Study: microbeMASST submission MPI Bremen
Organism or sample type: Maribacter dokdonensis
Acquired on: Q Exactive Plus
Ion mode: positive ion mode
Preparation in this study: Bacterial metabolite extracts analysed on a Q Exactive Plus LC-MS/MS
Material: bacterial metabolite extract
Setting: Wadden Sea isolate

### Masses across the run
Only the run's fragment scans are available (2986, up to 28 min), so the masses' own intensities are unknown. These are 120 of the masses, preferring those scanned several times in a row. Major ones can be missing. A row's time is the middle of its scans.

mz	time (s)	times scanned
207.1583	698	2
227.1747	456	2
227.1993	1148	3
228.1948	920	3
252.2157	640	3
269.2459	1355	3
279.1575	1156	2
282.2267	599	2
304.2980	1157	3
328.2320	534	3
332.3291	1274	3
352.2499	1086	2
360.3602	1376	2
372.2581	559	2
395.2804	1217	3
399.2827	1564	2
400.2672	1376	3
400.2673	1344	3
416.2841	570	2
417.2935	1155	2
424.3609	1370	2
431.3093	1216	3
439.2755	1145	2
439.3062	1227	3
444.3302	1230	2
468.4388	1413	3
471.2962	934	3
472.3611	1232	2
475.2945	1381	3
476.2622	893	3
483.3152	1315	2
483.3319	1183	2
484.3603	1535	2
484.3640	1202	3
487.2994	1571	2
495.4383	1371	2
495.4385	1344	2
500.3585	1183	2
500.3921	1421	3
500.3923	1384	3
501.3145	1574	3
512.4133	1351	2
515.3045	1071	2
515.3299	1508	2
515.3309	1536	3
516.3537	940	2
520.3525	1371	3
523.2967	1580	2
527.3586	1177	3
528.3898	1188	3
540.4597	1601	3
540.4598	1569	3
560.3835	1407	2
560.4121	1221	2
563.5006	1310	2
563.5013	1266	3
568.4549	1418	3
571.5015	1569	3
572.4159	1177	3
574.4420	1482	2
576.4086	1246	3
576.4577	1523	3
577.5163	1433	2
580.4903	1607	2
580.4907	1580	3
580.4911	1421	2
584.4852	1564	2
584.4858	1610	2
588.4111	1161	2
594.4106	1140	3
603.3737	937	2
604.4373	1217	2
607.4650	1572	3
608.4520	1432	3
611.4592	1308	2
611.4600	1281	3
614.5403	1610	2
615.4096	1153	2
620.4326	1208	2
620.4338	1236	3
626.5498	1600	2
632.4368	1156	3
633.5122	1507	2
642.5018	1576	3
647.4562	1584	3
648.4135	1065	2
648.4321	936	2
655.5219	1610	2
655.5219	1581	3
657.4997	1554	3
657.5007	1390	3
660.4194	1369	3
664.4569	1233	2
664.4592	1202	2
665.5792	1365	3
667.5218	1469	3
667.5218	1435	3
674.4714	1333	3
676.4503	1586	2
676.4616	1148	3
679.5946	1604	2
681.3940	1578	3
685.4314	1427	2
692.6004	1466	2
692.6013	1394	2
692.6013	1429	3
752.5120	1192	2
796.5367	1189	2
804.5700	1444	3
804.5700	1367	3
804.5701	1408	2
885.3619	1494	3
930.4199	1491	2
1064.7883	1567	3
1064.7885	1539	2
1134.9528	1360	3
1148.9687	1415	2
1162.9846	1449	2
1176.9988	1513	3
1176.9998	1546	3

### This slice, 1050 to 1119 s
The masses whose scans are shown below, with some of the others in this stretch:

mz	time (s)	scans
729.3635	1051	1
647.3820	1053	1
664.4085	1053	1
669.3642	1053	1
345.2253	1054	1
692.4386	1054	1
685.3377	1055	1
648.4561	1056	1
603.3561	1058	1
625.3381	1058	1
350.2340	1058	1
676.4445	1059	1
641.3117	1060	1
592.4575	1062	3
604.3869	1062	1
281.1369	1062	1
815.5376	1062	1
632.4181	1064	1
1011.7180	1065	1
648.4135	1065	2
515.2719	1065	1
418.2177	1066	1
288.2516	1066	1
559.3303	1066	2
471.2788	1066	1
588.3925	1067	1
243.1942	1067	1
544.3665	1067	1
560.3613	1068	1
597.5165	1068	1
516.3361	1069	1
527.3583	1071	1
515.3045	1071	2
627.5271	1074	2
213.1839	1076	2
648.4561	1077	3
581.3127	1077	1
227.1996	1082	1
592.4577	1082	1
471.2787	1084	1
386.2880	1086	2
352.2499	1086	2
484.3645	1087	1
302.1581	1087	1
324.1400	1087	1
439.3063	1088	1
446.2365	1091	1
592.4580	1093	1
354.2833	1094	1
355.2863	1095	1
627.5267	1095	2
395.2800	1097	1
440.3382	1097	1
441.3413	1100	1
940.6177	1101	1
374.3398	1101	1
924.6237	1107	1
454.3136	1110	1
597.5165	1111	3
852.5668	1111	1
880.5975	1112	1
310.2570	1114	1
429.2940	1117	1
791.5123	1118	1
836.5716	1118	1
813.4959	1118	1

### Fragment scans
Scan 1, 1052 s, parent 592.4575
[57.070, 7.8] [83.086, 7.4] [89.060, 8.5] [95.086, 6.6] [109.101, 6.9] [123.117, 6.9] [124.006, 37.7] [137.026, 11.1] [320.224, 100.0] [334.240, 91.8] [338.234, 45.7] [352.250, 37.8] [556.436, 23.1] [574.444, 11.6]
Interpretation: Ion C32H66NO6S+, likely [M+H]+ of C32H65NO6S; structure open. Likely class: Fatty Acyls.
Peak formulas, by exact mass:
57.070 = C4H9+
83.086 = C6H11+
95.086 = C7H11+
109.101 = C8H13+
123.117 = C9H15+
124.006 = C2H6NO3S+
137.026 = C4H9O3S+
320.224 = C16H34NO3S+
334.240 = C17H36NO3S+
338.234 = C16H36NO4S+
352.250 = C17H38NO4S+
Ranked candidates for C32H65NO6S [M+H]+:
CC(C)CCCCCCCCCCCC(O)C(CS(=O)(=O)O)NC(=O)C(O)CCCCCCCCCCC(C)C 0.23
CCCCCCCCCCCCCCC(O)C(CS(=O)(=O)O)NC(=O)C(O)CCCCCCCCCCCCC 0.03
none of these 0.74

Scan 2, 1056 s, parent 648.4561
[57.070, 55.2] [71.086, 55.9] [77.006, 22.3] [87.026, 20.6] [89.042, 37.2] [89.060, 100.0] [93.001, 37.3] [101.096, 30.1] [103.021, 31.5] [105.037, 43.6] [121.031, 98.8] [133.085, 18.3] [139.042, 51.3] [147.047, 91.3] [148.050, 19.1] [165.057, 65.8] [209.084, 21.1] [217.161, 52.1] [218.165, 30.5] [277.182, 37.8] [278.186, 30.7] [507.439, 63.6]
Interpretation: Level 3: PE 29:1 | C34H66NO8P | [M+H]+.
Peak formulas, by exact mass:
57.070 = C4H9+
71.086 = C5H11+
101.096 = C6H13O+
165.057 = C12H7N+•
209.084 = C14H11NO+•
277.182 = C20H23N+•
507.439 = C32H59O4+

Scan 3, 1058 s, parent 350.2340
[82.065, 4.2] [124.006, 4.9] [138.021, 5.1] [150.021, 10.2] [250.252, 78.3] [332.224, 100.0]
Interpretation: Ion C17H36NO4S+, likely [M+H]+ of C17H35NO4S; structure open.
Peak formulas, by exact mass:
82.065 = C5H8N+
124.006 = C2H6NO3S+
138.021 = C3H8NO3S+
150.021 = C4H8NO3S+
250.252 = C17H32N+
332.224 = C17H34NO3S+ (H2O lost)

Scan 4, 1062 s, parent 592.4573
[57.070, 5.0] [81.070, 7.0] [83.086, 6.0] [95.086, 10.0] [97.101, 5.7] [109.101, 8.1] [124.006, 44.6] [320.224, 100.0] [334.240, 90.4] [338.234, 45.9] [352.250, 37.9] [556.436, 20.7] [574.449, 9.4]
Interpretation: Ion C32H66NO6S+, likely [M+H]+ of C32H65NO6S; structure open. Likely class: Fatty Acyls.
Peak formulas, by exact mass:
57.070 = C4H9+
81.070 = C6H9+
83.086 = C6H11+
95.086 = C7H11+
97.101 = C7H13+
109.101 = C8H13+
124.006 = C2H6NO3S+
320.224 = C16H34NO3S+
334.240 = C17H36NO3S+
338.234 = C16H36NO4S+
352.250 = C17H38NO4S+
556.436 = C32H62NO4S+ (2 H2O lost)
574.449 = C32H64NO5S+ (H2O lost)
Ranked candidates for C32H65NO6S [M+H]+:
CC(C)CCCCCCCCCCCC(O)C(CS(=O)(=O)O)NC(=O)C(O)CCCCCCCCCCC(C)C 0.23
CCCCCCCCCCCCCCC(O)C(CS(=O)(=O)O)NC(=O)C(O)CCCCCCCCCCCCC 0.03
none of these 0.74

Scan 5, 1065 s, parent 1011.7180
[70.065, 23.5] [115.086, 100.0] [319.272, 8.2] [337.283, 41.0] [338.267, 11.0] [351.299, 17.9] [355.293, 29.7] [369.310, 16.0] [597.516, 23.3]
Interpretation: Small ions: 115.086 C5H11N2O+, 70.065 C4H8N+. Often a marker: 70.065 (proline immonium); isomers are possible.

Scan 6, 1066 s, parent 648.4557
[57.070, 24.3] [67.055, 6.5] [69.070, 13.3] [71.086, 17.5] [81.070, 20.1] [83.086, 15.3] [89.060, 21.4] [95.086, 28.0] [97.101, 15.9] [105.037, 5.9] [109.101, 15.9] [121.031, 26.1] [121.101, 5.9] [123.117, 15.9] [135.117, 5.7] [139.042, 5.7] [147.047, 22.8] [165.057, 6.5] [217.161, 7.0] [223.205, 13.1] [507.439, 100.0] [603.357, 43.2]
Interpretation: [M+H]+ of PE 29:1, C34H66NO8P (rule-based lipid annotation). Sum composition; the individual chains are not resolved.
Peak formulas, by exact mass:
57.070 = C4H9+
67.055 = C5H7+
69.070 = C5H9+
71.086 = C5H11+
81.070 = C6H9+
83.086 = C6H11+
95.086 = C7H11+
97.101 = C7H13+
109.101 = C8H13+
121.101 = C9H13+
123.117 = C9H15+
135.117 = C10H15+
223.205 = C15H27O+
507.439 = C32H59O4+

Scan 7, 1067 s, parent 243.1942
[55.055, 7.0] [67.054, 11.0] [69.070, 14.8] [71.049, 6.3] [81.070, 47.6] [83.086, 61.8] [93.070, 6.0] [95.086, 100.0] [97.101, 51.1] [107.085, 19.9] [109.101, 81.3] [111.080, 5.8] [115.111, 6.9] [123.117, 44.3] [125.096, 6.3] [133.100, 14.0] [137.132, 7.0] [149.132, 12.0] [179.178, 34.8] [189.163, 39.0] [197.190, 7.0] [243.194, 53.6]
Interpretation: Level 3: related to FA 18:2;O, with -C4H6 (-54.0470 Da). Formula C14H26O3, [M+H]+. The link is tentative.
Peak formulas, by exact mass:
55.055 = C4H7+
67.054 = C5H7+
69.070 = C5H9+
71.049 = C4H7O+
81.070 = C6H9+
83.086 = C6H11+
93.070 = C7H9+
95.086 = C7H11+
97.101 = C7H13+
107.085 = C8H11+
109.101 = C8H13+
111.080 = C7H11O+
123.117 = C9H15+
125.096 = C8H13O+
133.100 = C10H13+
137.132 = C10H17+
149.132 = C11H17+
189.163 = C14H21+ (3 H2O lost)
243.194 = precursor

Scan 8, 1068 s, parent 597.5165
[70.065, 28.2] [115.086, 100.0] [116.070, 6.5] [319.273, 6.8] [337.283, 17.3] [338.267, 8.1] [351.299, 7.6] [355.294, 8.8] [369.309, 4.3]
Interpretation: The ion is C35H69N2O5+. Likely class: Carboxylic acids and derivatives.
Peak formulas, by exact mass:
70.065 = C4H8N+
115.086 = C5H11N2O+
116.070 = C5H10NO2+
319.273 = C20H35N2O+
337.283 = C20H37N2O2+
338.267 = C20H36NO3+
351.299 = C21H39N2O2+
355.294 = C20H39N2O3+

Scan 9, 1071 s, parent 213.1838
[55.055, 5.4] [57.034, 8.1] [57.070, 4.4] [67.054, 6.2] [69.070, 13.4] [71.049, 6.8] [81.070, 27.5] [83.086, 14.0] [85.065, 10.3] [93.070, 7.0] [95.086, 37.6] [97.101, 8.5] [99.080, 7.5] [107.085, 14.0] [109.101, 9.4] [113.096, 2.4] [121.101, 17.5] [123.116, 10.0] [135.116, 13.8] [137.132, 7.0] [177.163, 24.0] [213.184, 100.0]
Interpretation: Ion C13H25O2+, likely [M+H]+ of C13H24O2; structure open.
Peak formulas, by exact mass:
55.055 = C4H7+
57.034 = C3H5O+
57.070 = C4H9+
67.054 = C5H7+
69.070 = C5H9+
71.049 = C4H7O+
81.070 = C6H9+
83.086 = C6H11+
85.065 = C5H9O+
93.070 = C7H9+
95.086 = C7H11+
97.101 = C7H13+
99.080 = C6H11O+
107.085 = C8H11+
109.101 = C8H13+
113.096 = C7H13O+
123.116 = C9H15+ (C4H10O2 lost)
135.116 = C10H15+
137.132 = C10H17+ (C3H8O2 lost)
177.163 = C13H21+ (2 H2O lost)
213.184 = precursor

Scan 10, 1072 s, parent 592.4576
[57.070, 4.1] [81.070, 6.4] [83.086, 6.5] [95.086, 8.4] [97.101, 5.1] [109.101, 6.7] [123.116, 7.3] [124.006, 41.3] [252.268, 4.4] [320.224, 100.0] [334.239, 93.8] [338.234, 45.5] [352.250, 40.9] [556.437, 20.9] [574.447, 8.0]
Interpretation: Ion C32H66NO6S+, likely [M+H]+ of C32H65NO6S; structure open. Likely class: Fatty Acyls.
Peak formulas, by exact mass:
57.070 = C4H9+
81.070 = C6H9+
83.086 = C6H11+
95.086 = C7H11+
97.101 = C7H13+
109.101 = C8H13+
123.116 = C9H15+
124.006 = C2H6NO3S+
252.268 = C17H34N+
320.224 = C16H34NO3S+
334.239 = C17H36NO3S+
338.234 = C16H36NO4S+
352.250 = C17H38NO4S+
556.437 = C32H62NO4S+ (2 H2O lost)
574.447 = C32H64NO5S+ (H2O lost)
Ranked candidates for C32H65NO6S [M+H]+:
CC(C)CCCCCCCCCCCC(O)C(CS(=O)(=O)O)NC(=O)C(O)CCCCCCCCCCC(C)C 0.23
CCCCCCCCCCCCCCC(O)C(CS(=O)(=O)O)NC(=O)C(O)CCCCCCCCCCCCC 0.03
none of these 0.74

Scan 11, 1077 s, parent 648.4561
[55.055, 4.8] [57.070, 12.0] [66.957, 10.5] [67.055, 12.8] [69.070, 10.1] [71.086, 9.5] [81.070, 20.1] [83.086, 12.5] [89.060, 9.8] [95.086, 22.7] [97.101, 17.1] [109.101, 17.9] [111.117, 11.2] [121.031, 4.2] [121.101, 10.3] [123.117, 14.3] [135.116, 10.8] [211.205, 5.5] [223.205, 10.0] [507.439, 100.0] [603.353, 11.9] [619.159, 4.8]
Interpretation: [M+H]+ of PE 29:1, C34H66NO8P (rule-based lipid annotation).
Peak formulas, by exact mass:
55.055 = C4H7+
57.070 = C4H9+
67.055 = C5H7+
69.070 = C5H9+
71.086 = C5H11+
81.070 = C6H9+
83.086 = C6H11+
95.086 = C7H11+
97.101 = C7H13+
109.101 = C8H13+
111.117 = C8H15+
121.101 = C9H13+
123.117 = C9H15+
135.116 = C10H15+
211.205 = C14H27O+
223.205 = C15H27O+
507.439 = C32H59O4+

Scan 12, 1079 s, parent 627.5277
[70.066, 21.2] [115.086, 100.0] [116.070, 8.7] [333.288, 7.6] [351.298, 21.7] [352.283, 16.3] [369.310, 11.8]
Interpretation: Ion C36H71N2O6+, likely [M+H]+ of C36H70N2O6; structure open. Likely class: Carboxylic acids and derivatives.
Peak formulas, by exact mass:
70.066 = C4H8N+
115.086 = C5H11N2O+
116.070 = C5H10NO2+
352.283 = C21H38NO3+
369.310 = C21H41N2O3+

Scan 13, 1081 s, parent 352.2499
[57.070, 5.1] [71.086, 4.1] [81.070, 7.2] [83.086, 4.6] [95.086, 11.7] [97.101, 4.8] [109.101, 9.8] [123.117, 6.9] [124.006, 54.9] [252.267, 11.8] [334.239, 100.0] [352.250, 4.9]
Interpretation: The ion is C17H38NO4S+. Likely class: Organic sulfonic acids and derivatives.
Peak formulas, by exact mass:
57.070 = C4H9+
71.086 = C5H11+
81.070 = C6H9+
83.086 = C6H11+
95.086 = C7H11+
97.101 = C7H13+
109.101 = C8H13+
123.117 = C9H15+
124.006 = C2H6NO3S+
334.239 = C17H36NO3S+ (H2O lost)
352.250 = precursor

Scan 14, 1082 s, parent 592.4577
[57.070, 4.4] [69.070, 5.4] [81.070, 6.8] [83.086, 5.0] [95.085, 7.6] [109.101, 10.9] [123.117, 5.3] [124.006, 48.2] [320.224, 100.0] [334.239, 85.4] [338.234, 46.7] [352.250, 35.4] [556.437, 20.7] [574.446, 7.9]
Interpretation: Ion C32H66NO6S+, likely [M+H]+ of C32H65NO6S; structure open. Likely class: Fatty Acyls.
Peak formulas, by exact mass:
57.070 = C4H9+
69.070 = C5H9+
81.070 = C6H9+
83.086 = C6H11+
95.085 = C7H11+
109.101 = C8H13+
123.117 = C9H15+
124.006 = C2H6NO3S+
320.224 = C16H34NO3S+
334.239 = C17H36NO3S+
338.234 = C16H36NO4S+
352.250 = C17H38NO4S+
556.437 = C32H62NO4S+ (2 H2O lost)
Ranked candidates for C32H65NO6S [M+H]+:
CC(C)CCCCCCCCCCCC(O)C(CS(=O)(=O)O)NC(=O)C(O)CCCCCCCCCCC(C)C 0.23
CCCCCCCCCCCCCCC(O)C(CS(=O)(=O)O)NC(=O)C(O)CCCCCCCCCCCCC 0.03
none of these 0.74

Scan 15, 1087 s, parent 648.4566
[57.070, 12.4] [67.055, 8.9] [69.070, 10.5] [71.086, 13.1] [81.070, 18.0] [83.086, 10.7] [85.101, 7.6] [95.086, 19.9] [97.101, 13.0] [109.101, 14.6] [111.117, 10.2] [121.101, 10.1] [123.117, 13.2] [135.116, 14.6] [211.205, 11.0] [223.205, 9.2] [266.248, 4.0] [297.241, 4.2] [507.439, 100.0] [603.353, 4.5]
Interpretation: Lipid: PE 29:1 (C34H66NO8P, [M+H]+). Sum composition; the individual chains are not resolved.
Peak formulas, by exact mass:
57.070 = C4H9+
67.055 = C5H7+
69.070 = C5H9+
71.086 = C5H11+
81.070 = C6H9+
83.086 = C6H11+
85.101 = C6H13+
95.086 = C7H11+
97.101 = C7H13+
109.101 = C8H13+
111.117 = C8H15+
121.101 = C9H13+
123.117 = C9H15+
135.116 = C10H15+
211.205 = C14H27O+
223.205 = C15H27O+
266.248 = C17H32NO+
297.241 = C18H33O3+
507.439 = C32H59O4+

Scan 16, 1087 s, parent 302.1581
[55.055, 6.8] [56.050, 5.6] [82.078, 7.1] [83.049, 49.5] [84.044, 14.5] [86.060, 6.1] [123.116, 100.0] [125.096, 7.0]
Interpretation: The ion is C14H24NO6+.
Peak formulas, by exact mass:
55.055 = C4H7+
56.050 = C3H6N+
83.049 = C5H7O+
84.044 = C4H6NO+
86.060 = C4H8NO+
123.116 = C9H15+
125.096 = C8H13O+

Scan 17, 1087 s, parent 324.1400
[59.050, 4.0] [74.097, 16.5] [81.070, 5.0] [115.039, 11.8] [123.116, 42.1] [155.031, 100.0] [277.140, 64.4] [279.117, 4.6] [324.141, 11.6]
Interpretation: Ion C14H23NNaO6+, likely [M+Na]+ of C14H23NO6; structure open. Likely class: Fatty Acyls.
Peak formulas, by exact mass:
59.050 = C3H7O+
74.097 = C4H12N+
81.070 = C6H9+
115.039 = C5H7O3+
123.116 = C9H15+
155.031 = C5H8NaO4+
324.141 = precursor

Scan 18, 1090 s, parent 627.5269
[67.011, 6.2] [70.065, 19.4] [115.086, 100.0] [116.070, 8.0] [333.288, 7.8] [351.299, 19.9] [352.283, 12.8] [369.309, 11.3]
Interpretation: Ion C36H71N2O6+, likely [M+H]+ of C36H70N2O6; structure open. Likely class: Carboxylic acids and derivatives.
Peak formulas, by exact mass:
70.065 = C4H8N+
115.086 = C5H11N2O+
116.070 = C5H10NO2+
351.299 = C21H39N2O2+
352.283 = C21H38NO3+

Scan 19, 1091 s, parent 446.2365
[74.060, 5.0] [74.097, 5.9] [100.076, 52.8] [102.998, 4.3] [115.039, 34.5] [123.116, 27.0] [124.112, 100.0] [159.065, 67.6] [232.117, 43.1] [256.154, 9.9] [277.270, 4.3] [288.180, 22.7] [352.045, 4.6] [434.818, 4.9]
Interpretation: The ion is C21H36NO9+.
Peak formulas, by exact mass:
74.060 = C3H8NO+
74.097 = C4H12N+
100.076 = C5H10NO+
115.039 = C5H7O3+
123.116 = C9H15+
124.112 = C8H14N+
159.065 = C7H11O4+
256.154 = C13H22NO4+
288.180 = C14H26NO5+

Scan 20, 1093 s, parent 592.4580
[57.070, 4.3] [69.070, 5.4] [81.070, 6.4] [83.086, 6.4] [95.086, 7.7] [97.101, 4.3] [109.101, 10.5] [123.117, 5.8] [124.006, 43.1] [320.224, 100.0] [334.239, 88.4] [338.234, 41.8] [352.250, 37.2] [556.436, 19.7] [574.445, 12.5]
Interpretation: Ion C32H66NO6S+, likely [M+H]+ of C32H65NO6S; structure open. Likely class: Fatty Acyls.
Peak formulas, by exact mass:
57.070 = C4H9+
69.070 = C5H9+
81.070 = C6H9+
83.086 = C6H11+
95.086 = C7H11+
97.101 = C7H13+
109.101 = C8H13+
123.117 = C9H15+
124.006 = C2H6NO3S+
320.224 = C16H34NO3S+
334.239 = C17H36NO3S+
338.234 = C16H36NO4S+
352.250 = C17H38NO4S+
556.436 = C32H62NO4S+ (2 H2O lost)
Ranked candidates for C32H65NO6S [M+H]+:
CC(C)CCCCCCCCCCCC(O)C(CS(=O)(=O)O)NC(=O)C(O)CCCCCCCCCCC(C)C 0.23
CCCCCCCCCCCCCCC(O)C(CS(=O)(=O)O)NC(=O)C(O)CCCCCCCCCCCCC 0.03
none of these 0.74

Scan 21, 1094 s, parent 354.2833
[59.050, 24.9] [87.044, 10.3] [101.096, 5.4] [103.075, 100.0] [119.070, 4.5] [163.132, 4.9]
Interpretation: Ion C17H40NO6+, likely [M+NH4]+ of C17H36O6; structure open. Likely class: Organooxygen compounds.
Peak formulas, by exact mass:
59.050 = C3H7O+
87.044 = C4H7O2+
101.096 = C6H13O+
103.075 = C5H11O2+
119.070 = C5H11O3+
163.132 = C8H19O3+
Ranked candidates for C17H36O6 [M+NH4]+:
CCCCOCCOCCOCOCCOCCOCCCC 0.25
none of these 0.75

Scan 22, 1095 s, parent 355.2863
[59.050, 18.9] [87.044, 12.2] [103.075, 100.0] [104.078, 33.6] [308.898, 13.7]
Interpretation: Ion C17H40NO6+, likely [M+NH4]+ of C17H36O6; structure open. Likely class: Organooxygen compounds. What was isolated is the M+1 isotope of that ion.

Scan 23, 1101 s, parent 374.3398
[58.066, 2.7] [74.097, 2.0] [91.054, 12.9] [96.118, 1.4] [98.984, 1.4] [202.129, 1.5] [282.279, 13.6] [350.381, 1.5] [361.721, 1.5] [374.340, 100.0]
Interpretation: Ion C25H44NO+, likely [M]+ of C25H44NO; structure open. Likely class: Benzene and substituted derivatives.
Peak formulas, by exact mass:
58.066 = C3H8N+
74.097 = C4H12N+
91.054 = C7H7+
282.279 = C18H36NO+ (C7H8 lost)
374.340 = precursor
Ranked candidates for C25H44NO [M]+:
benzyl-hexadecanoyl-dimethylazanium, CCCCCCCCCCCCCCCC(=O)[N+](C)(C)Cc1ccccc1 0.16
CC(=O)CCCCCCCCCCCCCC[N+](C)(C)Cc1ccccc1 (in silico) 0.14
none of these 0.70

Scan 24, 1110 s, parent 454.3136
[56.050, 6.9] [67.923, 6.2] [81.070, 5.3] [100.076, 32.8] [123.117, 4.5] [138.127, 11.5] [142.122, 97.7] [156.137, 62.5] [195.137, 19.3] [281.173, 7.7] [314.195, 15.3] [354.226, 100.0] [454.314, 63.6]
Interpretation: Ion C25H44NO6+, likely [M+H]+ of C25H43NO6; structure open.
Peak formulas, by exact mass:
56.050 = C3H6N+
81.070 = C6H9+
100.076 = C5H10NO+
123.117 = C9H15+
138.127 = C9H16N+
142.122 = C8H16NO+
156.137 = C9H18NO+
195.137 = C12H19O2+
314.195 = C16H28NO5+
354.226 = C19H32NO5+
454.314 = precursor

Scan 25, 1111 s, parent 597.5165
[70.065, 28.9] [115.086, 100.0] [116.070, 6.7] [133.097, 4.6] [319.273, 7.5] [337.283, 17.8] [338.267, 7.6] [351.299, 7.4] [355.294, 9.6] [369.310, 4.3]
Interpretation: Ion C35H69N2O5+, likely [M+H]+ of C35H68N2O5; structure open. Likely class: Carboxylic acids and derivatives.
Peak formulas, by exact mass:
70.065 = C4H8N+
115.086 = C5H11N2O+
116.070 = C5H10NO2+
133.097 = C5H13N2O2+
319.273 = C20H35N2O+
337.283 = C20H37N2O2+
338.267 = C20H36NO3+
351.299 = C21H39N2O2+
355.294 = C20H39N2O3+
369.310 = C21H41N2O3+
Ranked candidates for C35H68N2O5 [M+H]+:
CCCCCCCCCCCCC(CC(=O)NC(CCCN)C(=O)O)OC(=O)CCCCCCCCCCCC(C)C (in silico) 0.10
CC(C)CCCCCCCCCCCC(=O)OC(CCCCCCCCCC(C)C)CC(=O)NC(CCCN)C(=O)O (in silico) 0.05
CCCCCCCCCCCCCCC(=O)OC(CCCCCCC)CCCCCCC(=O)NC(CCCN)C(=O)O 0.03
5-amino-2-(9-undecanoyloxynonadecanoylamino)pentanoic acid, CCCCCCCCCCC(=O)OC(CCCCCCCCCC)CCCCCCCC(=O)NC(CCCN)C(=O)O 0.03
none of these 0.79

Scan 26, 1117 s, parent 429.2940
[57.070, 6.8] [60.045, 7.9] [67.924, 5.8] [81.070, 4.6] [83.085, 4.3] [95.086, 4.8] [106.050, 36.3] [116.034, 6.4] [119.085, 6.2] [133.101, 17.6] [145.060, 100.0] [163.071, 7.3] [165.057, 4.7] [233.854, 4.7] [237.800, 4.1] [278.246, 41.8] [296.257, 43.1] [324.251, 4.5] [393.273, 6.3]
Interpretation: Ion C22H41N2O6+, likely [M+H]+ of C22H40N2O6; structure open. Likely class: Carboxylic acids and derivatives.
Peak formulas, by exact mass:
57.070 = C4H9+
60.045 = C2H6NO+
81.070 = C6H9+
83.085 = C6H11+
95.086 = C7H11+
106.050 = C3H8NO3+
116.034 = C4H6NO3+
119.085 = C9H11+
133.101 = C10H13+
145.060 = C5H9N2O3+
163.071 = C5H11N2O4+
278.246 = C18H32NO+
296.257 = C18H34NO2+
393.273 = C22H37N2O4+ (2 H2O lost)

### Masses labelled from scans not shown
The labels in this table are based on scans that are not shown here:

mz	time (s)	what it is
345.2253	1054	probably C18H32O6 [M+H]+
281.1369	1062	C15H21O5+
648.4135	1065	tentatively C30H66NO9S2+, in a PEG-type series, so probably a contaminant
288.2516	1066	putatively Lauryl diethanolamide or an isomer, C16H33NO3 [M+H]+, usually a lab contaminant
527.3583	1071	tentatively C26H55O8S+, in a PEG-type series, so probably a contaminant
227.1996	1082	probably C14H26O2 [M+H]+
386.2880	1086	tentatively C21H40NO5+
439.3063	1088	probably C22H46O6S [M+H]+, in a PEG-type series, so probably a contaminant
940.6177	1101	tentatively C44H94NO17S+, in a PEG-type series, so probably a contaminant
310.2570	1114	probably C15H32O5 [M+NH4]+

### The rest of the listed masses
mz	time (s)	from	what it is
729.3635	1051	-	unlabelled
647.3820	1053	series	probably a PEG-type polymer or detergent, one of a series 44.026 Da apart in neutral mass
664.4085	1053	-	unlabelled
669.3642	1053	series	probably a PEG-type polymer or detergent, one of a series 44.026 Da apart in neutral mass
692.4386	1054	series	probably a PEG-type polymer or detergent, one of a series 44.026 Da apart in neutral mass
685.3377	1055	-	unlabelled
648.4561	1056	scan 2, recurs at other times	PE 29:1, C34H66NO8P [M+H]+ (perhaps background, or a peak's tail)
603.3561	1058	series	probably a PEG-type polymer or detergent, one of a series 44.026 Da apart in neutral mass
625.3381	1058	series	probably a PEG-type polymer or detergent, one of a series 44.026 Da apart in neutral mass
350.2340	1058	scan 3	probably C17H35NO4S [M+H]+
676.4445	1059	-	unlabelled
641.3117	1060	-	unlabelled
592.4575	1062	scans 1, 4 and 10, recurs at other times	probably C32H65NO6S [M+H]+ (perhaps background, or a peak's tail)
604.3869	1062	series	probably a PEG-type polymer or detergent, one of a series 44.026 Da apart in neutral mass
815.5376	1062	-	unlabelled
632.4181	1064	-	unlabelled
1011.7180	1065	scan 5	unlabelled
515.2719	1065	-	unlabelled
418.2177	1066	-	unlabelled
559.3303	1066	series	probably a PEG-type polymer or detergent, one of a series 44.026 Da apart in neutral mass
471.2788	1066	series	probably a PEG-type polymer or detergent, one of a series 44.026 Da apart in neutral mass
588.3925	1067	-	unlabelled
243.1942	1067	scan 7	probably C14H26O3 [M+H]+
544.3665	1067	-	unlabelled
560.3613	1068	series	probably a PEG-type polymer or detergent, one of a series 44.026 Da apart in neutral mass
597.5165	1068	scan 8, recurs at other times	C35H69N2O5+ (perhaps background, or a peak's tail)
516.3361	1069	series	probably a PEG-type polymer or detergent, one of a series 44.026 Da apart in neutral mass
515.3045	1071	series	probably a PEG-type polymer or detergent, one of a series 44.026 Da apart in neutral mass
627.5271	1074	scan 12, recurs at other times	probably C36H70N2O6 [M+H]+ (perhaps background, or a peak's tail)
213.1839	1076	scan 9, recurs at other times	probably C13H24O2 [M+H]+ (perhaps background, or a peak's tail)
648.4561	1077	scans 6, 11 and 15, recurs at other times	PE 29:1, C34H66NO8P [M+H]+ (perhaps background, or a peak's tail)
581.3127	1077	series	probably a PEG-type polymer or detergent, one of a series 44.026 Da apart in neutral mass
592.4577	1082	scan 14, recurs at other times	probably C32H65NO6S [M+H]+ (perhaps background, or a peak's tail)
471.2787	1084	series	probably a PEG-type polymer or detergent, one of a series 44.026 Da apart in neutral mass
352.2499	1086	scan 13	C17H38NO4S+
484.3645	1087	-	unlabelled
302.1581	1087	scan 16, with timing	probably [M+H]+ of the molecule that gives 324.1400 (C14H23NO6)
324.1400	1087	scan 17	probably C14H23NO6 [M+Na]+
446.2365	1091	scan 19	C21H36NO9+
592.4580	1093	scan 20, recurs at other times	probably C32H65NO6S [M+H]+ (perhaps background, or a peak's tail)
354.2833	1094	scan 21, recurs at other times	probably C17H36O6 [M+NH4]+ (perhaps background, or a peak's tail)
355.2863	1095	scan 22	perhaps an isotope peak of C17H40NO6+
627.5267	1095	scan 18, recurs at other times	probably C36H70N2O6 [M+H]+ (perhaps background, or a peak's tail)
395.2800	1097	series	probably a PEG-type polymer or detergent, one of a series 44.026 Da apart in neutral mass
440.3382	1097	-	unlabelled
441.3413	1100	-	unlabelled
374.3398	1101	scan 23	probably C25H44NO [M]+
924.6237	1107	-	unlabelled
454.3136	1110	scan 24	probably C25H43NO6 [M+H]+
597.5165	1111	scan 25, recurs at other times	probably C35H68N2O5 [M+H]+ (perhaps background, or a peak's tail)
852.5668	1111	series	probably a PEG-type polymer or detergent, one of a series 44.026 Da apart in neutral mass
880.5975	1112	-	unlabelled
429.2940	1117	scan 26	probably C22H40N2O6 [M+H]+
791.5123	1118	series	probably a PEG-type polymer or detergent, one of a series 44.026 Da apart in neutral mass
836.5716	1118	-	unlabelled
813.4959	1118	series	probably a PEG-type polymer or detergent, one of a series 44.026 Da apart in neutral mass

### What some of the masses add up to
- At 1087 s, 2 masses probably come from one molecule, C14H23NO6: 324.1400 [M+Na]+ and 302.1581 [M+H]+.